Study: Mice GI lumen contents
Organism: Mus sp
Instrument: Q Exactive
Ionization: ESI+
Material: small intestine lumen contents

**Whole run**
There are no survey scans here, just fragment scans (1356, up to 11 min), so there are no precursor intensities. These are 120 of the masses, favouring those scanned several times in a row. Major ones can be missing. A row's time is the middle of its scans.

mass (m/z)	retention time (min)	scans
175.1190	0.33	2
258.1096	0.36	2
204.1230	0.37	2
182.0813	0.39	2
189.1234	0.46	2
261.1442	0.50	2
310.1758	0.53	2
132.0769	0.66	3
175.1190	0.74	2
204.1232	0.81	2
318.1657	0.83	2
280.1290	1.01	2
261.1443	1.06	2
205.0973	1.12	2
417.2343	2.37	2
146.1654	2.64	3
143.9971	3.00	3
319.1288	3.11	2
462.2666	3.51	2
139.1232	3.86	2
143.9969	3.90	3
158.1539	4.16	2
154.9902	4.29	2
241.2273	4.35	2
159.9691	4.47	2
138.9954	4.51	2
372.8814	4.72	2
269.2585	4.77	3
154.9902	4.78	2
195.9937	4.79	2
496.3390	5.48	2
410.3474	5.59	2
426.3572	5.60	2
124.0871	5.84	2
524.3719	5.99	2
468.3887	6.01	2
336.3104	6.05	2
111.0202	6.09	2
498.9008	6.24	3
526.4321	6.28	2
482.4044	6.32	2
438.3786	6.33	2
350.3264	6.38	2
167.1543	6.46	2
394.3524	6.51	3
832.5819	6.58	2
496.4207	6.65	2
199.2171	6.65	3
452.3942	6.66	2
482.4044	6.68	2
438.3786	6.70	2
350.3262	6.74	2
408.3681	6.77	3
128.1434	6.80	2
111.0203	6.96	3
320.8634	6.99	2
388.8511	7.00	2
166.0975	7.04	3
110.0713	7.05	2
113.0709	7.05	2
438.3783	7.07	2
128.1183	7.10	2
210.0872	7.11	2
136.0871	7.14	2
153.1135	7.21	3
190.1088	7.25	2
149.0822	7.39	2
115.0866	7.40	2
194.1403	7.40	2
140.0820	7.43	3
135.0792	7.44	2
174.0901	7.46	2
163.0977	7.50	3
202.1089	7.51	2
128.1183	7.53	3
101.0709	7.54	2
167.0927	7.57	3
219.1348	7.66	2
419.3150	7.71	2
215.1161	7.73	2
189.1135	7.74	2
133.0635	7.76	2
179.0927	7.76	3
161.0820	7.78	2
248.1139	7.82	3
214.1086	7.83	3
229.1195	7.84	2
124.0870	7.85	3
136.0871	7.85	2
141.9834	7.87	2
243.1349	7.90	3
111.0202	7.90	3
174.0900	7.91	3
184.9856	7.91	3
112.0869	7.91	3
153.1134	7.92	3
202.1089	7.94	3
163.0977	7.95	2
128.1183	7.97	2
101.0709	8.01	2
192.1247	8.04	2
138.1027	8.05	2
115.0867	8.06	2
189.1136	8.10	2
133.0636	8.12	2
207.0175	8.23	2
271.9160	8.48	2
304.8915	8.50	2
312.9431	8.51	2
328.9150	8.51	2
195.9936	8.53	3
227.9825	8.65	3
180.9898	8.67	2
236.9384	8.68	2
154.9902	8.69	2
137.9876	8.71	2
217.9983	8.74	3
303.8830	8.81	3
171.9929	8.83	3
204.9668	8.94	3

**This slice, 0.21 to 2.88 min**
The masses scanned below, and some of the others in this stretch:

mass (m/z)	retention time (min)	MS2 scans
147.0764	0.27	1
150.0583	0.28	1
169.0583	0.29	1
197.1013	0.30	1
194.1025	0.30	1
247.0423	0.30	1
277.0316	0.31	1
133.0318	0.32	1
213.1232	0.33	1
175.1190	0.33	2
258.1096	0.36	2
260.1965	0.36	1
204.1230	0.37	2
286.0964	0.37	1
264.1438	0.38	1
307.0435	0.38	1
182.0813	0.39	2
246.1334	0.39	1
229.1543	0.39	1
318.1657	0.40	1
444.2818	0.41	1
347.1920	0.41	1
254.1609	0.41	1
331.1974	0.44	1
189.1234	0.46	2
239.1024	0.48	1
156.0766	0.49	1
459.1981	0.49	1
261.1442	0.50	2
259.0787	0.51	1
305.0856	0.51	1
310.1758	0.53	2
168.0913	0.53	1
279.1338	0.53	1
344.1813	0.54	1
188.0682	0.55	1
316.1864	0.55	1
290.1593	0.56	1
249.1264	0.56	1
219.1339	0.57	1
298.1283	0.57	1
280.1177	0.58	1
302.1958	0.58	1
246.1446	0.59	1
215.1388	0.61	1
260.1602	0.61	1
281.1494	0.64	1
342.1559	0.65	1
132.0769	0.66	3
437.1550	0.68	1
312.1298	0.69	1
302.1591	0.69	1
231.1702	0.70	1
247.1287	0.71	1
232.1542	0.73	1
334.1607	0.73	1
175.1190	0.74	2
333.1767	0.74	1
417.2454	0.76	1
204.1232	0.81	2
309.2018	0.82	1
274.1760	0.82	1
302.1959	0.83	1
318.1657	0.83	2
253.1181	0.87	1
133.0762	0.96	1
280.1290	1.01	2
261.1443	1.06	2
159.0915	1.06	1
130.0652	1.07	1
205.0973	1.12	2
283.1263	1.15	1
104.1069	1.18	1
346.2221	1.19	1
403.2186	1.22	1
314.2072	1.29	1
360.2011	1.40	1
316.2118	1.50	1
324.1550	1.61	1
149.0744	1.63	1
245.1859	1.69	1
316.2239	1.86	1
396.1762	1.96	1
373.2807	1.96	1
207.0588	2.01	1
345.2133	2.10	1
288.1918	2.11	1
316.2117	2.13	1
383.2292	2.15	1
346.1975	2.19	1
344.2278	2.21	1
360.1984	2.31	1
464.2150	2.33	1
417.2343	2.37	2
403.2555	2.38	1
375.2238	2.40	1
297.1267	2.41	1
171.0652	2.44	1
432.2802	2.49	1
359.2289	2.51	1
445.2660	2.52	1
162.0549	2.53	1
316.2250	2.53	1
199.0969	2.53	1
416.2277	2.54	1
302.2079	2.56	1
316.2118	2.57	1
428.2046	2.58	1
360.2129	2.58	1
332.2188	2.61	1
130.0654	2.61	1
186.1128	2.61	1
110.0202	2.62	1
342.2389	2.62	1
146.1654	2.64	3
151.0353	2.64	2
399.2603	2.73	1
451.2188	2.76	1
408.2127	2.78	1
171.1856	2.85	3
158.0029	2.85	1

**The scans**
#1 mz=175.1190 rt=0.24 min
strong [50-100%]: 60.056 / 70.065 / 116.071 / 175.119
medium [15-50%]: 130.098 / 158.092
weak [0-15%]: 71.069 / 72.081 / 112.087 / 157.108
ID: [M+H]+, C6H14N4O2, C(CCNC(=N)N)C(N)C(=O)O, Arginine [level 2]. Belongs to Organic acids and derivatives > Carboxylic acids and derivatives.
Peak formulas, by exact mass:
70.065 = C4H8N+
72.081 = C4H10N+
112.087 = C5H10N3+ (CH5NO2 lost)
116.071 = C5H10NO2+ from *CCCC(N)C(=O)O
130.098 = C5H12N3O+ (CH3NO lost)
157.108 = C6H13N4O+ (H2O lost)
158.092 = C6H12N3O2+ (NH3 lost)
175.119 = precursor

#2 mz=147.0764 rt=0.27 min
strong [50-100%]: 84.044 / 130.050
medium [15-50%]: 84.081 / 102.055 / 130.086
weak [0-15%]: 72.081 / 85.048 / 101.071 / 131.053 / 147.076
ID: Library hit: Glutamine; C5H10N2O3; [M+H]+; N=C(O)CCC(N)C(=O)O.
Peak formulas, by exact mass:
84.044 = C4H6NO+ (CH5NO2 lost)
101.071 = C4H9N2O+ (CH2O2 lost)
102.055 = C4H8NO2+ (CH3NO lost)
130.050 = C5H8NO3+ (NH3 lost)
147.076 = precursor

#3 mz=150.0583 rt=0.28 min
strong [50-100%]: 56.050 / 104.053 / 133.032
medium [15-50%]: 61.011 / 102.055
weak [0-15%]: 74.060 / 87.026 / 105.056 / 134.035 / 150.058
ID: Level 2: Methionine | C5H11NO2S | [M+H]+ | CSCCC(N)C(=O)O.
Peak formulas, by exact mass:
56.050 = C3H6N+ (C2H6O2S lost)
61.011 = C2H5S+ (C3H7NO2 lost)
74.060 = C3H8NO+ (C2H4OS lost)
87.026 = C4H7S+ (CH5NO2 lost)
102.055 = C4H8NO2+ (CH4S lost)
104.053 = C4H10NS+ (CH2O2 lost)
133.032 = C5H9O2S+ (NH3 lost)
150.058 = precursor

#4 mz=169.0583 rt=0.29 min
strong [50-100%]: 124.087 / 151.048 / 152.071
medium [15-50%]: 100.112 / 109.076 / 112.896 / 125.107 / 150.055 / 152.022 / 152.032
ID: Appears at about the same time as scan 2, and together they fit one molecule, C5H10N2O3, as [M+H]+ there and [M+Na]+ here. [M+Na]+ of C5H10N2O3; a weak lead is Glutamine, NC(=O)CCC(N)C(=O)O or something close to it. Much of the strong signal is not assigned to this ion.

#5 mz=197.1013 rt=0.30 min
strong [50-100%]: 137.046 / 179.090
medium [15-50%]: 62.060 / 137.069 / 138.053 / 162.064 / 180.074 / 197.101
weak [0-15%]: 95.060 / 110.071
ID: Comes out with scan 1, and the two masses fit one molecule, C6H14N4O2, as [M+H]+ there and [M+Na]+ here. So this ion is probably C6H14N4NaO2+.
Structure candidates for C6H14N4O2 [M+Na]+, most likely first:
0.23 Arginine, NC(N)=NCCCC(N)C(=O)O
0.77 something else
Peak formulas, by exact mass:
62.060 = C2H8NO+
95.060 = C5H7N2+
110.071 = C5H8N3+
137.069 = C5H10N2NaO+ (CH4N2O lost)
138.053 = C5H9NNaO2+ (CH5N3 lost)
179.090 = C6H12N4NaO+ (H2O lost)
180.074 = C6H11N3NaO2+ (NH3 lost)
197.101 = precursor

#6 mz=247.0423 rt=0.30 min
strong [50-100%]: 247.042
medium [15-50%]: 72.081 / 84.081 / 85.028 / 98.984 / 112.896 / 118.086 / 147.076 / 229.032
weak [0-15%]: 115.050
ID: Precursor loses H2O to 229.032. Low-mass fragments fit 115.050 C4H7N2O2+, 85.028 C4H5O2+. Tentative formulas, best first: C5H15N2O5S2+ 0.11. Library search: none.

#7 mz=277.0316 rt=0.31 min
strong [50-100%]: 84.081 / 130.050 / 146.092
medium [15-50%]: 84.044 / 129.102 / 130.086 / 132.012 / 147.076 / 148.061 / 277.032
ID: Low-mass fragments fit 148.061 C5H10NO4+, 130.050 C5H8NO3+, 84.044 C4H6NO+. Commonly read as 84.044 (glutamate or glutamine fragment), though other structures fit. Formula: undetermined. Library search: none.

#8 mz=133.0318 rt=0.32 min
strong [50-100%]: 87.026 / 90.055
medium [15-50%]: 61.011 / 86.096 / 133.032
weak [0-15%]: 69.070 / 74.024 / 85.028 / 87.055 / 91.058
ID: Appears at about the same time as scan 3, and the two masses fit one molecule, C5H11NO2S, as [M+H]+ there and [M+H-NH3]+ here. Without that clue: Precursor loses CH2O2 to 87.026. Low-mass fragments fit 85.028 C4H5O2+. Formula: undetermined. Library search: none.

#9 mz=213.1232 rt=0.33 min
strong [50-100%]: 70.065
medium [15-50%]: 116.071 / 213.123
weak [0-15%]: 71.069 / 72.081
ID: [M+H]+ of C10H16N2O3; a weak lead is Pro-Pro, O=C(O)C1CCCN1C(=O)C1CCCN1 or something close to it. (p = 0.59). Likely class: Carboxylic acids and derivatives.
Peak formulas, by exact mass:
70.065 = C4H8N+
72.081 = C4H10N+
116.071 = C5H10NO2+ (C5H7NO lost)
213.123 = precursor

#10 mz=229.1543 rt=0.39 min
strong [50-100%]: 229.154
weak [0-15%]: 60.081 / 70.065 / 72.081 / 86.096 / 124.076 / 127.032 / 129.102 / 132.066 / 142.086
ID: Ion formula C11H21N2O3+; adduct and structure open. (p = 0.99). Likely class: Carboxylic acids and derivatives.
Peak formulas, by exact mass:
60.081 = C3H10N+
70.065 = C4H8N+
72.081 = C4H10N+
86.096 = C5H12N+
124.076 = C7H10NO+
129.102 = C6H13N2O+
132.066 = C5H10NO3+ (C6H11N lost)
142.086 = C7H12NO2+ (C4H9NO lost)
229.154 = precursor

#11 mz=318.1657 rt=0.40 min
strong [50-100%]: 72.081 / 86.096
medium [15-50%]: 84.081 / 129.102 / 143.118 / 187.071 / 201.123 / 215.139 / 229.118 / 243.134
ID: Likely formula C13H23N3O6 ([M+H]+, ion C13H24N3O6+). (p = 0.96).
Peak formulas, by exact mass:
72.081 = C4H10N+
84.081 = C5H10N+
86.096 = C5H12N+
129.102 = C6H13N2O+
143.118 = C7H15N2O+
187.071 = C7H11N2O4+
201.123 = C9H17N2O3+
215.139 = C10H19N2O3+
229.118 = C10H17N2O4+ (C3H7NO2 lost)
243.134 = C11H19N2O4+ (C2H5NO2 lost)

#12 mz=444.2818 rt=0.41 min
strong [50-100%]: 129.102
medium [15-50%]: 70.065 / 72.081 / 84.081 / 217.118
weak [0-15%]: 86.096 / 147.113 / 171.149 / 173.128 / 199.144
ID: Likely formula C20H37N5O6 ([M+H]+, ion C20H38N5O6+). (p = 0.93).
Peak formulas, by exact mass:
70.065 = C4H8N+
72.081 = C4H10N+
84.081 = C5H10N+
86.096 = C5H12N+
129.102 = C6H13N2O+
147.113 = C6H15N2O2+
171.149 = C9H19N2O+
173.128 = C8H17N2O2+
199.144 = C10H19N2O2+
217.118 = C9H17N2O4+

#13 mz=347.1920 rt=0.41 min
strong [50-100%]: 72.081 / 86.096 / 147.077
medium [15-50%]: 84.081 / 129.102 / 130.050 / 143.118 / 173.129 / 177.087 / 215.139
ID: Likely formula C14H26N4O6 ([M+H]+, ion C14H27N4O6+). (p = 0.94). Likely class: Polypeptides.
Peak formulas, by exact mass:
72.081 = C4H10N+
84.081 = C5H10N+
86.096 = C5H12N+
129.102 = C6H13N2O+
130.050 = C5H8NO3+
143.118 = C7H15N2O+
147.077 = C5H11N2O3+
173.129 = C8H17N2O2+
177.087 = C6H13N2O4+
215.139 = C10H19N2O3+

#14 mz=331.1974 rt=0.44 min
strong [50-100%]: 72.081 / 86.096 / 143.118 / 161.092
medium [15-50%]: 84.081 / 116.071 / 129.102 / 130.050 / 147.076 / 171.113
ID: Likely formula C14H26N4O5 ([M+H]+, ion C14H27N4O5+). (p = 0.94).
Structure candidates for C14H26N4O5 [M+H]+, most likely first:
0.10 Ala-Leu-Gln, CC(C)CC(NC(=O)C(C)N)C(=O)NC(CCC(N)=O)C(=O)O
0.06 Ile-Ala-Gln, CCC(C)C(N)C(=O)NC(C)C(=O)NC(CCC(N)=O)C(=O)O
0.05 Leu-Ala-Gln, CC(C)CC(N)C(=O)NC(C)C(=O)NC(CCC(N)=O)C(=O)O
0.05 Ala-Ile-Gln, CCC(C)C(NC(=O)C(C)N)C(=O)NC(CCC(N)=O)C(=O)O
0.74 something else
Peak formulas, by exact mass:
72.081 = C4H10N+
84.081 = C5H10N+
86.096 = C5H12N+
116.071 = C5H10NO2+
129.102 = C6H13N2O+
130.050 = C5H8NO3+
143.118 = C7H15N2O+
147.076 = C5H11N2O3+
161.092 = C6H13N2O3+
171.113 = C8H15N2O2+

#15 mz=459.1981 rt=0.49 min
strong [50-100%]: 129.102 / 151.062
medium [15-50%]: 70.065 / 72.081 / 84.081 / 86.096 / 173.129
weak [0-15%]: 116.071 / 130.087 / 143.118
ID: Formula only (level 4): C21H26N6O6, [M+H]+.
Peak formulas, by exact mass:
70.065 = C4H8N+
72.081 = C4H10N+
84.081 = C5H10N+
86.096 = C5H12N+
116.071 = C5H10NO2+
129.102 = C6H13N2O+
130.087 = C6H12NO2+
143.118 = C7H15N2O+
151.062 = C6H7N4O+
173.129 = C8H17N2O2+

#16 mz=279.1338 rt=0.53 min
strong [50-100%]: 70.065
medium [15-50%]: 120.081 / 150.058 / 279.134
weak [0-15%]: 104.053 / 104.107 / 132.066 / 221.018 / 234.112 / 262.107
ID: Ion formula C14H19N2O4+; adduct and structure open. (p = 0.94). Likely class: Carboxylic acids and derivatives.
Peak formulas, by exact mass:
70.065 = C4H8N+
104.107 = C5H14NO+
120.081 = C8H10N+
132.066 = C5H10NO3+
234.112 = C13H16NO3+ (CH3NO lost)
262.107 = C14H16NO4+ (NH3 lost)
279.134 = precursor

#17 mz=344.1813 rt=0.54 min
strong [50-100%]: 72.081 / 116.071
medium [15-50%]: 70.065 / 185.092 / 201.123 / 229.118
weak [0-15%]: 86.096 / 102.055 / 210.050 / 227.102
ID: Likely formula C15H25N3O6 ([M+H]+, ion C15H26N3O6+). (p = 0.98). Likely class: Carboxylic acids and derivatives.
Structure candidates for C15H25N3O6 [M+H]+, most likely first:
0.08 Glu-Val-Pro, CC(C)C(NC(=O)C(N)CCC(=O)O)C(=O)N1CCCC1C(=O)O
0.07 Val-Glu-Pro, CC(C)C(N)C(=O)NC(CCC(=O)O)C(=O)N1CCCC1C(=O)O
0.85 something else
Peak formulas, by exact mass:
70.065 = C4H8N+
72.081 = C4H10N+
86.096 = C5H12N+
102.055 = C4H8NO2+
116.071 = C5H10NO2+
185.092 = C8H13N2O3+
201.123 = C9H17N2O3+
227.102 = C10H15N2O4+
229.118 = C10H17N2O4+

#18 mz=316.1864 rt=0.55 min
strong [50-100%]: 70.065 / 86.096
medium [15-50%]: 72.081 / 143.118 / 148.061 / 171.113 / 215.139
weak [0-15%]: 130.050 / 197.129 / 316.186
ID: Likely formula C14H25N3O5 ([M+H]+, ion C14H26N3O5+). (p = 0.93).
Peak formulas, by exact mass:
70.065 = C4H8N+
72.081 = C4H10N+
86.096 = C5H12N+
130.050 = C5H8NO3+
143.118 = C7H15N2O+
148.061 = C5H10NO4+
171.113 = C8H15N2O2+
197.129 = C10H17N2O2+
215.139 = C10H19N2O3+
316.186 = precursor

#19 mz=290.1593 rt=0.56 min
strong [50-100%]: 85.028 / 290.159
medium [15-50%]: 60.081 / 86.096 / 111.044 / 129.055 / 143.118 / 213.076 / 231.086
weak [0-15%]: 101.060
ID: Level 3: CAR 6:1;O2 | C13H23NO6 | [M+H]+.
Peak formulas, by exact mass:
60.081 = C3H10N+
85.028 = C4H5O2+
86.096 = C5H12N+
101.060 = C5H9O2+
111.044 = C6H7O2+
129.055 = C6H9O3+
213.076 = C10H13O5+
231.086 = C10H15O6+ (C3H9N lost)
290.159 = precursor

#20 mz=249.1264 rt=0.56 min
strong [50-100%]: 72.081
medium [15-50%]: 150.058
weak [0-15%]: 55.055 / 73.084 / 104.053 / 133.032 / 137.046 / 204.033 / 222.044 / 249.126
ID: C10H20N2O3S, [M+H]+, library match (level 2). SMILES CSCCC(NC(=O)C(N)C(C)C)C(=O)O. Compound class: Organic acids and derivatives / Carboxylic acids and derivatives.
Peak formulas, by exact mass:
55.055 = C4H7+
72.081 = C4H10N+ valine immonium
104.053 = C4H10NS+
133.032 = C5H9O2S+ from *C(CCSC)C(=O)O
150.058 = C5H12NO2S+ from *NC(CCSC)C(=O)O
249.126 = precursor

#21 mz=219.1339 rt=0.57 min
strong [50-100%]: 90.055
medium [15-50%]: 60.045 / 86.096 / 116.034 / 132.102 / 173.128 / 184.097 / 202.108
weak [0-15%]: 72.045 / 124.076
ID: Likely formula C9H18N2O4 ([M+H]+, ion C9H19N2O4+). (p = 0.96). Likely class: Carboxylic acids and derivatives.
Structure candidates for C9H18N2O4 [M+H]+, most likely first:
0.47 Pantothenamide, CC(C)(CO)C(O)C(=O)NCCC(N)=O
0.04 CC(C)(CN)C(O)C(=O)NCCC(=O)O
0.49 something else
Peak formulas, by exact mass:
60.045 = C2H6NO+
72.045 = C3H6NO+
86.096 = C5H12N+
90.055 = C3H8NO2+
116.034 = C4H6NO3+
124.076 = C7H10NO+
132.102 = C6H14NO2+ (C3H5NO2 lost)
173.128 = C8H17N2O2+ (CH2O2 lost)
184.097 = C9H14NO3+ (H2O + NH3 lost)
202.108 = C9H16NO4+ (NH3 lost)

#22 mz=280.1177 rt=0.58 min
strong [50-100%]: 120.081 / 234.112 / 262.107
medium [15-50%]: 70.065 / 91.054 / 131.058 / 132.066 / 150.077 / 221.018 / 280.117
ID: Ion formula C14H18NO5+; adduct and structure open. (p = 0.99).
Peak formulas, by exact mass:
70.065 = C4H8N+
91.054 = C7H7+
120.081 = C8H10N+
132.066 = C5H10NO3+
234.112 = C13H16NO3+ (CH2O2 lost)
262.107 = C14H16NO4+ (H2O lost)
280.117 = precursor

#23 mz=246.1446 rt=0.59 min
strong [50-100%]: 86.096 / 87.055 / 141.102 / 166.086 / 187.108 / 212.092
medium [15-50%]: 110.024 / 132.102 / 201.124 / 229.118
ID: Likely formula C10H19N3O4 ([M+H]+, ion C10H20N3O4+). (p = 0.97). Likely class: Carboxylic acids and derivatives.
Structure candidates for C10H19N3O4 [M+H]+, most likely first:
0.18 Asparaginyl-Isoleucine, CCC(C)C(NC(=O)C(N)CC(N)=O)C(=O)O
0.04 Asn-Leu, CC(C)CC(NC(=O)C(N)CC(N)=O)C(=O)O
0.78 something else
Peak formulas, by exact mass:
86.096 = C5H12N+
87.055 = C3H7N2O+
110.024 = C5H4NO2+
132.102 = C6H14NO2+
141.102 = C7H13N2O+
166.086 = C9H12NO2+
187.108 = C8H15N2O3+ (C2H5NO lost)
201.124 = C9H17N2O3+ (CH3NO lost)
229.118 = C10H17N2O4+ (NH3 lost)

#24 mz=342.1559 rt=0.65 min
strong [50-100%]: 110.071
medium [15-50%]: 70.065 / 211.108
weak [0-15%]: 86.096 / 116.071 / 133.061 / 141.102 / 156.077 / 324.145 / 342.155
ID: Ion formula C17H20N5O3+; adduct and structure open. (p = 1.00). Likely class: Carboxylic acids and derivatives.
Peak formulas, by exact mass:
70.065 = C4H8N+
86.096 = C5H12N+
110.071 = C5H8N3+
116.071 = C5H10NO2+
133.061 = C4H9N2O3+
141.102 = C7H13N2O+
156.077 = C6H10N3O2+
211.108 = C10H15N2O3+
324.145 = C17H18N5O2+ (H2O lost)
342.155 = precursor

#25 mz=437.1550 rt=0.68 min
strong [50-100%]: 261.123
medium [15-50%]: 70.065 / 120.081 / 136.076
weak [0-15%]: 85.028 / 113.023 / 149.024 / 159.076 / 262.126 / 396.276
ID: Likely formula C20H24N2O9 ([M+H]+, ion C20H25N2O9+). (p = 0.95). Likely class: Organooxygen compounds.
Structure candidates for C20H24N2O9 [M+H]+, most likely first:
0.22 O=C(O)C1OC(Oc2ccc(CC3NC(=O)C4CCCN4C3=O)cc2)C(O)C(O)C1O (in silico)
0.78 something else
Peak formulas, by exact mass:
70.065 = C4H8N+
85.028 = C4H5O2+
113.023 = C5H5O3+
120.081 = C8H10N+
136.076 = C8H10NO+
149.024 = C8H5O3+
159.076 = C6H11N2O3+
261.123 = C14H17N2O3+

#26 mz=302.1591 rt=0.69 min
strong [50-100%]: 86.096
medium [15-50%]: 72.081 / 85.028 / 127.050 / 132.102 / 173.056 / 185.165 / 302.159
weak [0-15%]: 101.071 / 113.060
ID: A weak lead: CAR 7:2;O2, C14H23NO6, [M+H]+. A better scan would help confirm this. (p = 0.51).
Peak formulas, by exact mass:
72.081 = C4H10N+
85.028 = C4H5O2+
86.096 = C5H12N+
113.060 = C6H9O2+
132.102 = C6H14NO2+
302.159 = precursor

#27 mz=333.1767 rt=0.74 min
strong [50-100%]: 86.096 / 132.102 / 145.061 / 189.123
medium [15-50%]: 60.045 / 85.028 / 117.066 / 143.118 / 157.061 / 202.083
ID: Likely formula C13H24N4O6 ([M+H]+, ion C13H25N4O6+). (p = 0.98). Likely class: Polypeptides.
Structure candidates for C13H24N4O6 [M+H]+, most likely first:
0.11 Gly-Ser-Gly-Leu, CC(C)CC(NC(=O)CNC(=O)C(CO)NC(=O)CN)C(=O)O
0.11 CC(C)CC(NC(=O)CNC(=O)CNC(=O)C(N)CO)C(=O)O (in silico)
0.06 CCC(C)C(NC(=O)CNC(=O)CNC(=O)C(N)CO)C(=O)O (in silico)
0.72 something else
Peak formulas, by exact mass:
60.045 = C2H6NO+
85.028 = C4H5O2+
86.096 = C5H12N+
117.066 = C4H9N2O2+
132.102 = C6H14NO2+
143.118 = C7H15N2O+
145.061 = C5H9N2O3+
157.061 = C6H9N2O3+
189.123 = C8H17N2O3+
202.083 = C7H12N3O4+

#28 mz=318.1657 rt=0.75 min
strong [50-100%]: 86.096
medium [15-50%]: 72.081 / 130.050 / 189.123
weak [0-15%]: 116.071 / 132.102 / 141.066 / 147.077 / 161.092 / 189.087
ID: Likely formula C13H23N3O6 ([M+H]+, ion C13H24N3O6+). (p = 0.97).
Peak formulas, by exact mass:
72.081 = C4H10N+
86.096 = C5H12N+
116.071 = C5H10NO2+
130.050 = C5H8NO3+
132.102 = C6H14NO2+
141.066 = C6H9N2O2+
147.077 = C5H11N2O3+
161.092 = C6H13N2O3+
189.087 = C7H13N2O4+
189.123 = C8H17N2O3+

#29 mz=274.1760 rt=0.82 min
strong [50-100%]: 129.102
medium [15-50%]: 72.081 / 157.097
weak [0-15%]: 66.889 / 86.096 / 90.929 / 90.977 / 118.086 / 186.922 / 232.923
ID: Likely formula C12H23N3O4 ([M+H]+, ion C12H24N3O4+). (p = 0.97).
Structure candidates for C12H23N3O4 [M+H]+, most likely first:
0.45 Gly-Val-Val, CC(C)C(NC(=O)C(NC(=O)CN)C(C)C)C(=O)O
0.05 Val-Gly-Val, CC(C)C(N)C(=O)NCC(=O)NC(C(=O)O)C(C)C
0.50 something else
Peak formulas, by exact mass:
72.081 = C4H10N+
86.096 = C5H12N+
118.086 = C5H12NO2+
129.102 = C6H13N2O+
157.097 = C7H13N2O2+

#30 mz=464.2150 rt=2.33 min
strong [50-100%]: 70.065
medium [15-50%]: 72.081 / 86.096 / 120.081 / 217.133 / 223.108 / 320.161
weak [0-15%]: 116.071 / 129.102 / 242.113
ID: Low-mass fragments fit 129.102 C6H13N2O+, 120.081 C8H10N+, 116.071 C5H10NO2+, 86.096 C5H12N+, 72.081 C4H10N+, 70.065 C4H8N+. Commonly read as 120.081 (phenylalanine immonium), 86.096 (leucine or isoleucine immonium), 70.065 (proline immonium), though other structures fit. Formula: undetermined. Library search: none.

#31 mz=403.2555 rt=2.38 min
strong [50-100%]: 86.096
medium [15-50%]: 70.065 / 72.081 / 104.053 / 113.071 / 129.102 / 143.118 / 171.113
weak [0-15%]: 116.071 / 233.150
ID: Likely formula C18H34N4O6 ([M+H]+, ion C18H35N4O6+). A better scan would help confirm this. (p = 0.91).
Peak formulas, by exact mass:
70.065 = C4H8N+
72.081 = C4H10N+
86.096 = C5H12N+
113.071 = C5H9N2O+
116.071 = C5H10NO2+
129.102 = C6H13N2O+
143.118 = C7H15N2O+
171.113 = C8H15N2O2+
233.150 = C10H21N2O4+

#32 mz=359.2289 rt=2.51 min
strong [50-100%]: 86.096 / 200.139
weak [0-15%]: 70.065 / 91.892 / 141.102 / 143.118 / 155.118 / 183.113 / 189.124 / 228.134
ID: [M+H]+ of C16H30N4O5; a weak lead is Asn-Leu-Ile, CCC(C)C(NC(=O)C(CC(C)C)NC(=O)C(N)CC(N)=O)C(=O)O or something close to it. (p = 0.52).
Peak formulas, by exact mass:
70.065 = C4H8N+
86.096 = C5H12N+
141.102 = C7H13N2O+
143.118 = C7H15N2O+
155.118 = C8H15N2O+
183.113 = C9H15N2O2+
189.124 = C8H17N2O3+
200.139 = C9H18N3O2+
228.134 = C10H18N3O3+

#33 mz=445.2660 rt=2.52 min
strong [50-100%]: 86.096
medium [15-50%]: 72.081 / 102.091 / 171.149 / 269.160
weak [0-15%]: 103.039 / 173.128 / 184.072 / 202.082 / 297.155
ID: Likely formula C20H36N4O7 ([M+H]+, ion C20H37N4O7+). (p = 0.70).
Peak formulas, by exact mass:
72.081 = C4H10N+
86.096 = C5H12N+
102.091 = C5H12NO+
103.039 = C4H7O3+
171.149 = C9H19N2O+
173.128 = C8H17N2O2+
184.072 = C7H10N3O3+
202.082 = C7H12N3O4+
297.155 = C13H21N4O4+

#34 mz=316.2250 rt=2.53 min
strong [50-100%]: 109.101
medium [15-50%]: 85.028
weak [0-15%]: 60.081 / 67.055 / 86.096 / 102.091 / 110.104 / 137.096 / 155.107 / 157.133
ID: Low-mass fragments fit 155.107 C9H15O2+, 137.096 C9H13O+, 109.101 C8H13+, 86.096 C5H12N+, 85.028 C4H5O2+, 60.081 C3H10N+. Commonly read as 85.028 (the acylcarnitine marker), though other structures fit. Formula: undetermined. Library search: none.

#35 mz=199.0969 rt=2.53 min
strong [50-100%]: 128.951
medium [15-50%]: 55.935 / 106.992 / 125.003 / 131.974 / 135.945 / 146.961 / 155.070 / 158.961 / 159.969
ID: Likely formula C10H14O4 ([M+H]+, ion C10H15O4+). Much of the strong signal is not assigned to this ion.

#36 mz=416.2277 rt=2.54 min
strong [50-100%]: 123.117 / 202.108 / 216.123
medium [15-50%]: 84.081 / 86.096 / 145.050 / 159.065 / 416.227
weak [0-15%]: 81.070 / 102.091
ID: Likely formula C20H33NO8 ([M+H]+, ion C20H34NO8+). A better scan would help confirm this. (p = 0.89).
Peak formulas, by exact mass:
81.070 = C6H9+
84.081 = C5H10N+
86.096 = C5H12N+
102.091 = C5H12NO+
123.117 = C9H15+
145.050 = C6H9O4+
159.065 = C7H11O4+
202.108 = C9H16NO4+
216.123 = C10H18NO4+
416.227 = precursor

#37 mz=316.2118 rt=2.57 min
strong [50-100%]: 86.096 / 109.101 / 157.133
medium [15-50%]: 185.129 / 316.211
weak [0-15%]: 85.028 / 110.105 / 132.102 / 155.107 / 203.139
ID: A weak lead: CAR 9:1;O, C16H29NO5, [M+H]+. A better scan would help confirm this. (p = 0.64).
Peak formulas, by exact mass:
85.028 = C4H5O2+
86.096 = C5H12N+
109.101 = C8H13+
132.102 = C6H14NO2+
155.107 = C9H15O2+
316.211 = precursor

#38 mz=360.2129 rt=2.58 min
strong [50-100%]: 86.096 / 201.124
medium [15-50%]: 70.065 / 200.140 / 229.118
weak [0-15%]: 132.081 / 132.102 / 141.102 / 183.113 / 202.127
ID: Likely formula C16H29N3O6 ([M+H]+, ion C16H30N3O6+). (p = 0.95).
Structure candidates for C16H29N3O6 [M+H]+, most likely first:
0.13 Ile-Asp-Ile, CCC(C)C(N)C(=O)NC(CC(=O)O)C(=O)NC(C(=O)O)C(C)CC
0.08 Leu-Asp-Ile, CCC(C)C(NC(=O)C(CC(=O)O)NC(=O)C(N)CC(C)C)C(=O)O
0.06 Ile-Asp-Leu, CCC(C)C(N)C(=O)NC(CC(=O)O)C(=O)NC(CC(C)C)C(=O)O
0.06 Leu-Asp-Leu, CC(C)CC(N)C(=O)NC(CC(=O)O)C(=O)NC(CC(C)C)C(=O)O
0.67 something else
Peak formulas, by exact mass:
70.065 = C4H8N+
86.096 = C5H12N+
132.081 = C9H10N+
132.102 = C6H14NO2+
141.102 = C7H13N2O+
183.113 = C9H15N2O2+
200.140 = C9H18N3O2+
201.124 = C9H17N2O3+
229.118 = C10H17N2O4+

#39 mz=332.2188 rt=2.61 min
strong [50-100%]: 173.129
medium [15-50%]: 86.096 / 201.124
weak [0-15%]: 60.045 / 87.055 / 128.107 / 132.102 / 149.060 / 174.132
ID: Likely formula C15H29N3O5 ([M+H]+, ion C15H30N3O5+). (p = 0.98). Likely class: Carboxylic acids and derivatives.
Structure candidates for C15H29N3O5 [M+H]+, most likely first:
0.16 Ser-Ile-Ile, CCC(C)C(NC(=O)C(NC(=O)C(N)CO)C(C)CC)C(=O)O
0.10 Ser-Ile-Leu, CCC(C)C(NC(=O)C(N)CO)C(=O)NC(CC(C)C)C(=O)O
0.04 Ser-Leu-Leu, CC(C)CC(NC(=O)C(CC(C)C)NC(=O)C(N)CO)C(=O)O
0.04 Ser-Leu-Ile, CCC(C)C(NC(=O)C(CC(C)C)NC(=O)C(N)CO)C(=O)O
0.66 something else
Peak formulas, by exact mass:
60.045 = C2H6NO+
86.096 = C5H12N+
87.055 = C3H7N2O+
132.102 = C6H14NO2+
149.060 = C9H9O2+
173.129 = C8H17N2O2+
201.124 = C9H17N2O3+

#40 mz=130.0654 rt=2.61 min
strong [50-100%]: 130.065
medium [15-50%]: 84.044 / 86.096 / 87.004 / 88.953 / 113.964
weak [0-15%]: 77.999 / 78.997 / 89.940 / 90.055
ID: Best ion formula, uncertain: C9H8N+. Possibly formed in the source. Much of the strong signal is not assigned to this ion.

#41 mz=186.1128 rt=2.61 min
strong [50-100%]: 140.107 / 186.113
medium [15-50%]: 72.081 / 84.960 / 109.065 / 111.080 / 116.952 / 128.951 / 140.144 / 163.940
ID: Best ion formula, uncertain: C9H16NO3+. (p = 0.60).
Peak formulas, by exact mass:
72.081 = C4H10N+
109.065 = C7H9O+ (C2H7NO2 lost)
111.080 = C7H11O+ (C2H5NO2 lost)
140.107 = C8H14NO+ (CH2O2 lost)
186.113 = precursor

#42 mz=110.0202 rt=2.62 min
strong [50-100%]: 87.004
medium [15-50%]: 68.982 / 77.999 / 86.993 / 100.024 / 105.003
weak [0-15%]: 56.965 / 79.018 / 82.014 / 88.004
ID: Likely inorganic or metal-containing ion. (p = 0.65)

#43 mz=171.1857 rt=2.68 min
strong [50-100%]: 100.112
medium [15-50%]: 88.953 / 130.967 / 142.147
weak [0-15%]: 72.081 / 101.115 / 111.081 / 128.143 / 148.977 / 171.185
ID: Likely formula C10H22N2 ([M+H]+, ion C10H23N2+). (p = 0.86).
Peak formulas, by exact mass:
72.081 = C4H10N+ (C6H13N lost)
100.112 = C6H14N+ (C4H9N lost)
128.143 = C8H18N+ (C2H5N lost)
171.185 = precursor

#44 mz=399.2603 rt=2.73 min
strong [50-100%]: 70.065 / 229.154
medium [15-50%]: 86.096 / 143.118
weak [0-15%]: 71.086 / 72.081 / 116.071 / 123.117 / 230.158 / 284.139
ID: [M+H]+ of C19H34N4O5; a weak lead is CCC(C)C(NC(=O)C1CCCN1C(=O)C(NC(=O)C(C)N)C(C)C)C(=O)O or something close to it. (p = 0.52).
Structure candidates for C19H34N4O5 [M+H]+, most likely first:
0.36 CCC(C)C(NC(=O)C1CCCN1C(=O)C(NC(=O)C(C)N)C(C)C)C(=O)O
0.03 CC(C)CC(NC(=O)C1CCCN1C(=O)C(NC(=O)C(C)N)C(C)C)C(=O)O (in silico)
0.61 something else
Peak formulas, by exact mass:
70.065 = C4H8N+
71.086 = C5H11+
72.081 = C4H10N+
86.096 = C5H12N+
116.071 = C5H10NO2+
123.117 = C9H15+
143.118 = C7H15N2O+
229.154 = C11H21N2O3+

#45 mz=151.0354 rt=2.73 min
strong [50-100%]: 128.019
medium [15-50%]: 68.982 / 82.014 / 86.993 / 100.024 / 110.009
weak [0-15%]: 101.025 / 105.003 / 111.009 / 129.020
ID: Probably not a sample metabolite as such: magnesium adduct ion, MgC5H7N2O2+. (p = 0.79)

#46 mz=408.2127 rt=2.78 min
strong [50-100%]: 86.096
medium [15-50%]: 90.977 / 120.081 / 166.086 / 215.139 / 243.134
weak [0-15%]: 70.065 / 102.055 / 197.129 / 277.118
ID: [M+H]+ of C20H29N3O6; a weak lead is Ile-Glu-Phe, CCC(C)C(N)C(=O)NC(CCC(=O)O)C(=O)NC(Cc1ccccc1)C(=O)O or something close to it. (p = 0.52).
Structure candidates for C20H29N3O6 [M+H]+, most likely first:
0.34 Ile-Glu-Phe, CCC(C)C(N)C(=O)NC(CCC(=O)O)C(=O)NC(Cc1ccccc1)C(=O)O
0.09 Leu-Glu-Phe, CC(C)CC(N)C(=O)NC(CCC(=O)O)C(=O)NC(Cc1ccccc1)C(=O)O
0.04 Glu-Ile-Phe, CCC(C)C(NC(=O)C(N)CCC(=O)O)C(=O)NC(Cc1ccccc1)C(=O)O
0.53 something else
Peak formulas, by exact mass:
70.065 = C4H8N+
86.096 = C5H12N+
102.055 = C4H8NO2+
120.081 = C8H10N+
166.086 = C9H12NO2+
197.129 = C10H17N2O2+
215.139 = C10H19N2O3+
243.134 = C11H19N2O4+
277.118 = C14H17N2O4+

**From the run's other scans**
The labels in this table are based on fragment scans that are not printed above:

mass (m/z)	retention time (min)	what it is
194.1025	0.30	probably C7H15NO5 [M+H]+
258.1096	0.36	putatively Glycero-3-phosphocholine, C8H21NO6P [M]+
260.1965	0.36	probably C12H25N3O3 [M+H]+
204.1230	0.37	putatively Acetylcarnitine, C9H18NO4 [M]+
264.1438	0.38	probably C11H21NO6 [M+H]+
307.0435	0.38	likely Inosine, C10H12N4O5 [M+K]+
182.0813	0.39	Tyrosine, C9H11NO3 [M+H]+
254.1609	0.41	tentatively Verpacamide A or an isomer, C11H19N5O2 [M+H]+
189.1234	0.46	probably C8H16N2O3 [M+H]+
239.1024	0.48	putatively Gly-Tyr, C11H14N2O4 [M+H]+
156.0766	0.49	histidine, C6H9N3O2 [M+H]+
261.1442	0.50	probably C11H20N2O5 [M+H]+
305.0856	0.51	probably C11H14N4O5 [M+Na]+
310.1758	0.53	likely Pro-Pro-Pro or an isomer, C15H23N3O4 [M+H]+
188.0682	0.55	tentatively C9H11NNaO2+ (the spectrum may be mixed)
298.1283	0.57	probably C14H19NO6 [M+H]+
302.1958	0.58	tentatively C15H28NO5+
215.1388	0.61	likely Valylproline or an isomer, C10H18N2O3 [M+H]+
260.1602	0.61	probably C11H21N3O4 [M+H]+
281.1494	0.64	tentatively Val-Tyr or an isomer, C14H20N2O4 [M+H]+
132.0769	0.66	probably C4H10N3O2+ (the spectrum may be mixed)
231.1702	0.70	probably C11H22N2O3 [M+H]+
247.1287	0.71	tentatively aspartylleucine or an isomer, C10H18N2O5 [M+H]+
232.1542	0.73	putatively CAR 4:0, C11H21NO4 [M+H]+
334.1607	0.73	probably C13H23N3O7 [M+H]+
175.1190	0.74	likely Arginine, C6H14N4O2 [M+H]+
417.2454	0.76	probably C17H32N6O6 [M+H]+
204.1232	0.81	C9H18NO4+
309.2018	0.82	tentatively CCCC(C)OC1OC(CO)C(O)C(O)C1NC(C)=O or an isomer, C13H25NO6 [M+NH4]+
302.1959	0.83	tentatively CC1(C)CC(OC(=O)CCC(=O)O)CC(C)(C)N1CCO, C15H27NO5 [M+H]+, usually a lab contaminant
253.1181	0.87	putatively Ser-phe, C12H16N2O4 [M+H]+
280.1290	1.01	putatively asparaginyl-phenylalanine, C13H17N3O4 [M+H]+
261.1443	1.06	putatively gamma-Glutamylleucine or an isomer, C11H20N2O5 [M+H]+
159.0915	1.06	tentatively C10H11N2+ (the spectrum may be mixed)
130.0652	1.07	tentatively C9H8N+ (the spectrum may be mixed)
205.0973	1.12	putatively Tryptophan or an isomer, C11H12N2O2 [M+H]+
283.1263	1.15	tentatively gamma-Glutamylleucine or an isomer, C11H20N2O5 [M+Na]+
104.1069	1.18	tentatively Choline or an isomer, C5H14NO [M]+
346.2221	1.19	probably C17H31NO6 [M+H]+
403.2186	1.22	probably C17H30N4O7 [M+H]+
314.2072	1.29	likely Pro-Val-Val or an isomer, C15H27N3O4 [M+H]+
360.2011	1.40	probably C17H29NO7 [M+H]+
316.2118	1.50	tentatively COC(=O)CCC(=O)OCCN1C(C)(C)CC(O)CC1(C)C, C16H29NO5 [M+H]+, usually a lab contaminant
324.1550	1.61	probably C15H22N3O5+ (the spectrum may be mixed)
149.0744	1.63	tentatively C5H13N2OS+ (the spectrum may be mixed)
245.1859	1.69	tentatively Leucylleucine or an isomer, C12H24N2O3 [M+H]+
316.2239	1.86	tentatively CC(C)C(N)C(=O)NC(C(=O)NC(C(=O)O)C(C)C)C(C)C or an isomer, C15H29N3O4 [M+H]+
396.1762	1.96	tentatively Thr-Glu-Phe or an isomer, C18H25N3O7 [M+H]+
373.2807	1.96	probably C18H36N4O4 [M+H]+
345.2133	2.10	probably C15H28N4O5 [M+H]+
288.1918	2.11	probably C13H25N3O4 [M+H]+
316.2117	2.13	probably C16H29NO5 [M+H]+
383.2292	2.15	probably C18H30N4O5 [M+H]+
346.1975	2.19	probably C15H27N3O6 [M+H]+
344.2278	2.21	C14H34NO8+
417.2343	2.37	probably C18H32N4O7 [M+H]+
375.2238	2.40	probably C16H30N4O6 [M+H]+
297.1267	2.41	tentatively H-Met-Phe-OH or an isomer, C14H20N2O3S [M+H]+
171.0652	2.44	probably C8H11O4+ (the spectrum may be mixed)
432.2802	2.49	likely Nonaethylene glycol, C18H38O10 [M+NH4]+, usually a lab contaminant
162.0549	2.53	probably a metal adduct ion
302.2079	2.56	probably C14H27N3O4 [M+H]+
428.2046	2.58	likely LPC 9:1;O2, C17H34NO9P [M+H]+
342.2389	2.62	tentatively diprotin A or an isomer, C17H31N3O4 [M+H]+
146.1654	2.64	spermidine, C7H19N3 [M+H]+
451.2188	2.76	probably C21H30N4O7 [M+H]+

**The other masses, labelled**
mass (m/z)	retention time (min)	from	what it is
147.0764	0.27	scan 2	putatively Glutamine, C5H10N2O3 [M+H]+
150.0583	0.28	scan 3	putatively Methionine, C5H11NO2S [M+H]+
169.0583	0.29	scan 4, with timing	probably [M+Na]+ of the molecule that gives 147.0764 (putatively Glutamine)
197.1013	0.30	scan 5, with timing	probably [M+Na]+ of the molecule that gives 175.1190 (putatively Arginine)
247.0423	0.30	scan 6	unknown
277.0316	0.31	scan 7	unknown
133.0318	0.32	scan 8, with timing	probably [M+H-NH3]+ of the molecule that gives 150.0583 (putatively Methionine)
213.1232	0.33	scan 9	tentatively Pro-Pro or an isomer, C10H16N2O3 [M+H]+
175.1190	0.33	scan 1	putatively Arginine, C6H14N4O2 [M+H]+
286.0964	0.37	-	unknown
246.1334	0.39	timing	probably [M+H-H2O]+ of the molecule that gives 264.1438 (C11H21NO6)
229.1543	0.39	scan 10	C11H21N2O3+
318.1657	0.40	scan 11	probably C13H23N3O6 [M+H]+
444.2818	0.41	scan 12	probably C20H37N5O6 [M+H]+
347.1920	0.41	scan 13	probably C14H26N4O6 [M+H]+
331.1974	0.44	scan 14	probably C14H26N4O5 [M+H]+
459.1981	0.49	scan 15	probably C21H26N6O6 [M+H]+
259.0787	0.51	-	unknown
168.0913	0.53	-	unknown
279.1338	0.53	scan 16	C14H19N2O4+
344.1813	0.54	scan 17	probably C15H25N3O6 [M+H]+
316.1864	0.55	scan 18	probably C14H25N3O5 [M+H]+
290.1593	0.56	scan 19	CAR 6:1;O2, C13H23NO6 [M+H]+
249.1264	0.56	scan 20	putatively CSCCC(NC(=O)C(N)C(C)C)C(=O)O, C10H20N2O3S [M+H]+
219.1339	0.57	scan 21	probably C9H18N2O4 [M+H]+
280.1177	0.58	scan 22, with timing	probably [M+H-H2O]+ of the molecule that gives 298.1283 (C14H19NO6)
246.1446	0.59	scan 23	probably C10H19N3O4 [M+H]+
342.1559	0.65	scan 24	C17H20N5O3+
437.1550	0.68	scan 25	probably C20H24N2O9 [M+H]+
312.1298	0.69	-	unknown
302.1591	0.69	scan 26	tentatively CAR 7:2;O2, C14H23NO6 [M+H]+
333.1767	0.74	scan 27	probably C13H24N4O6 [M+H]+
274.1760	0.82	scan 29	probably C12H23N3O4 [M+H]+
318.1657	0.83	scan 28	probably C13H23N3O6 [M+H]+
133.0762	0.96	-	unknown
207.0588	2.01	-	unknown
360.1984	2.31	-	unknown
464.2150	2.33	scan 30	unknown
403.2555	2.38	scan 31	probably C18H34N4O6 [M+H]+
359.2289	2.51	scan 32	tentatively Asn-Leu-Ile or an isomer, C16H30N4O5 [M+H]+
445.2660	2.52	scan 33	probably C20H36N4O7 [M+H]+
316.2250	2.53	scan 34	unknown
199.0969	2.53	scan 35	probably C10H14O4 [M+H]+ (the spectrum may be mixed)
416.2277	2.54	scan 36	probably C20H33NO8 [M+H]+
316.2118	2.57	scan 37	tentatively CAR 9:1;O, C16H29NO5 [M+H]+
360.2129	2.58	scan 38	probably C16H29N3O6 [M+H]+
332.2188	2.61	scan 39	probably C15H29N3O5 [M+H]+
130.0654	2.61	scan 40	tentatively C9H8N+ (the spectrum may be mixed)
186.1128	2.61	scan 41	tentatively C9H16NO3+
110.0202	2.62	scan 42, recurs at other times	probably an inorganic or metal-containing ion (perhaps background, or a peak's tail)
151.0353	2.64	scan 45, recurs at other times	probably a magnesium adduct ion (perhaps background, or a peak's tail)
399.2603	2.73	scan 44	tentatively CCC(C)C(NC(=O)C1CCCN1C(=O)C(NC(=O)C(C)N)C(C)C)C(=O)O or an isomer, C19H34N4O5 [M+H]+
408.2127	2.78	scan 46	tentatively Ile-Glu-Phe or an isomer, C20H29N3O6 [M+H]+
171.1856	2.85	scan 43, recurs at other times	probably C10H22N2 [M+H]+ (perhaps background, or a peak's tail)
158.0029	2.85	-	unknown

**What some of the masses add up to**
- At 0.27 min, 2 masses probably come from one molecule, putatively Glutamine (C5H10N2O3): 147.0764 [M+H]+ and 169.0583 [M+Na]+.
- At 0.28 min, 2 masses probably come from one molecule, putatively Methionine (C5H11NO2S): 150.0583 [M+H]+ and 133.0318 [M+H-NH3]+.
- At 0.33 min, 2 masses probably come from one molecule, putatively Arginine (C6H14N4O2): 175.1190 [M+H]+ and 197.1013 [M+Na]+.
- At 0.38 min, 2 masses probably come from one molecule, C11H21NO6: 264.1438 [M+H]+ and 246.1334 [M+H-H2O]+.
- At 0.57 min, 2 masses probably come from one molecule, C14H19NO6: 298.1283 [M+H]+ and 280.1177 [M+H-H2O]+.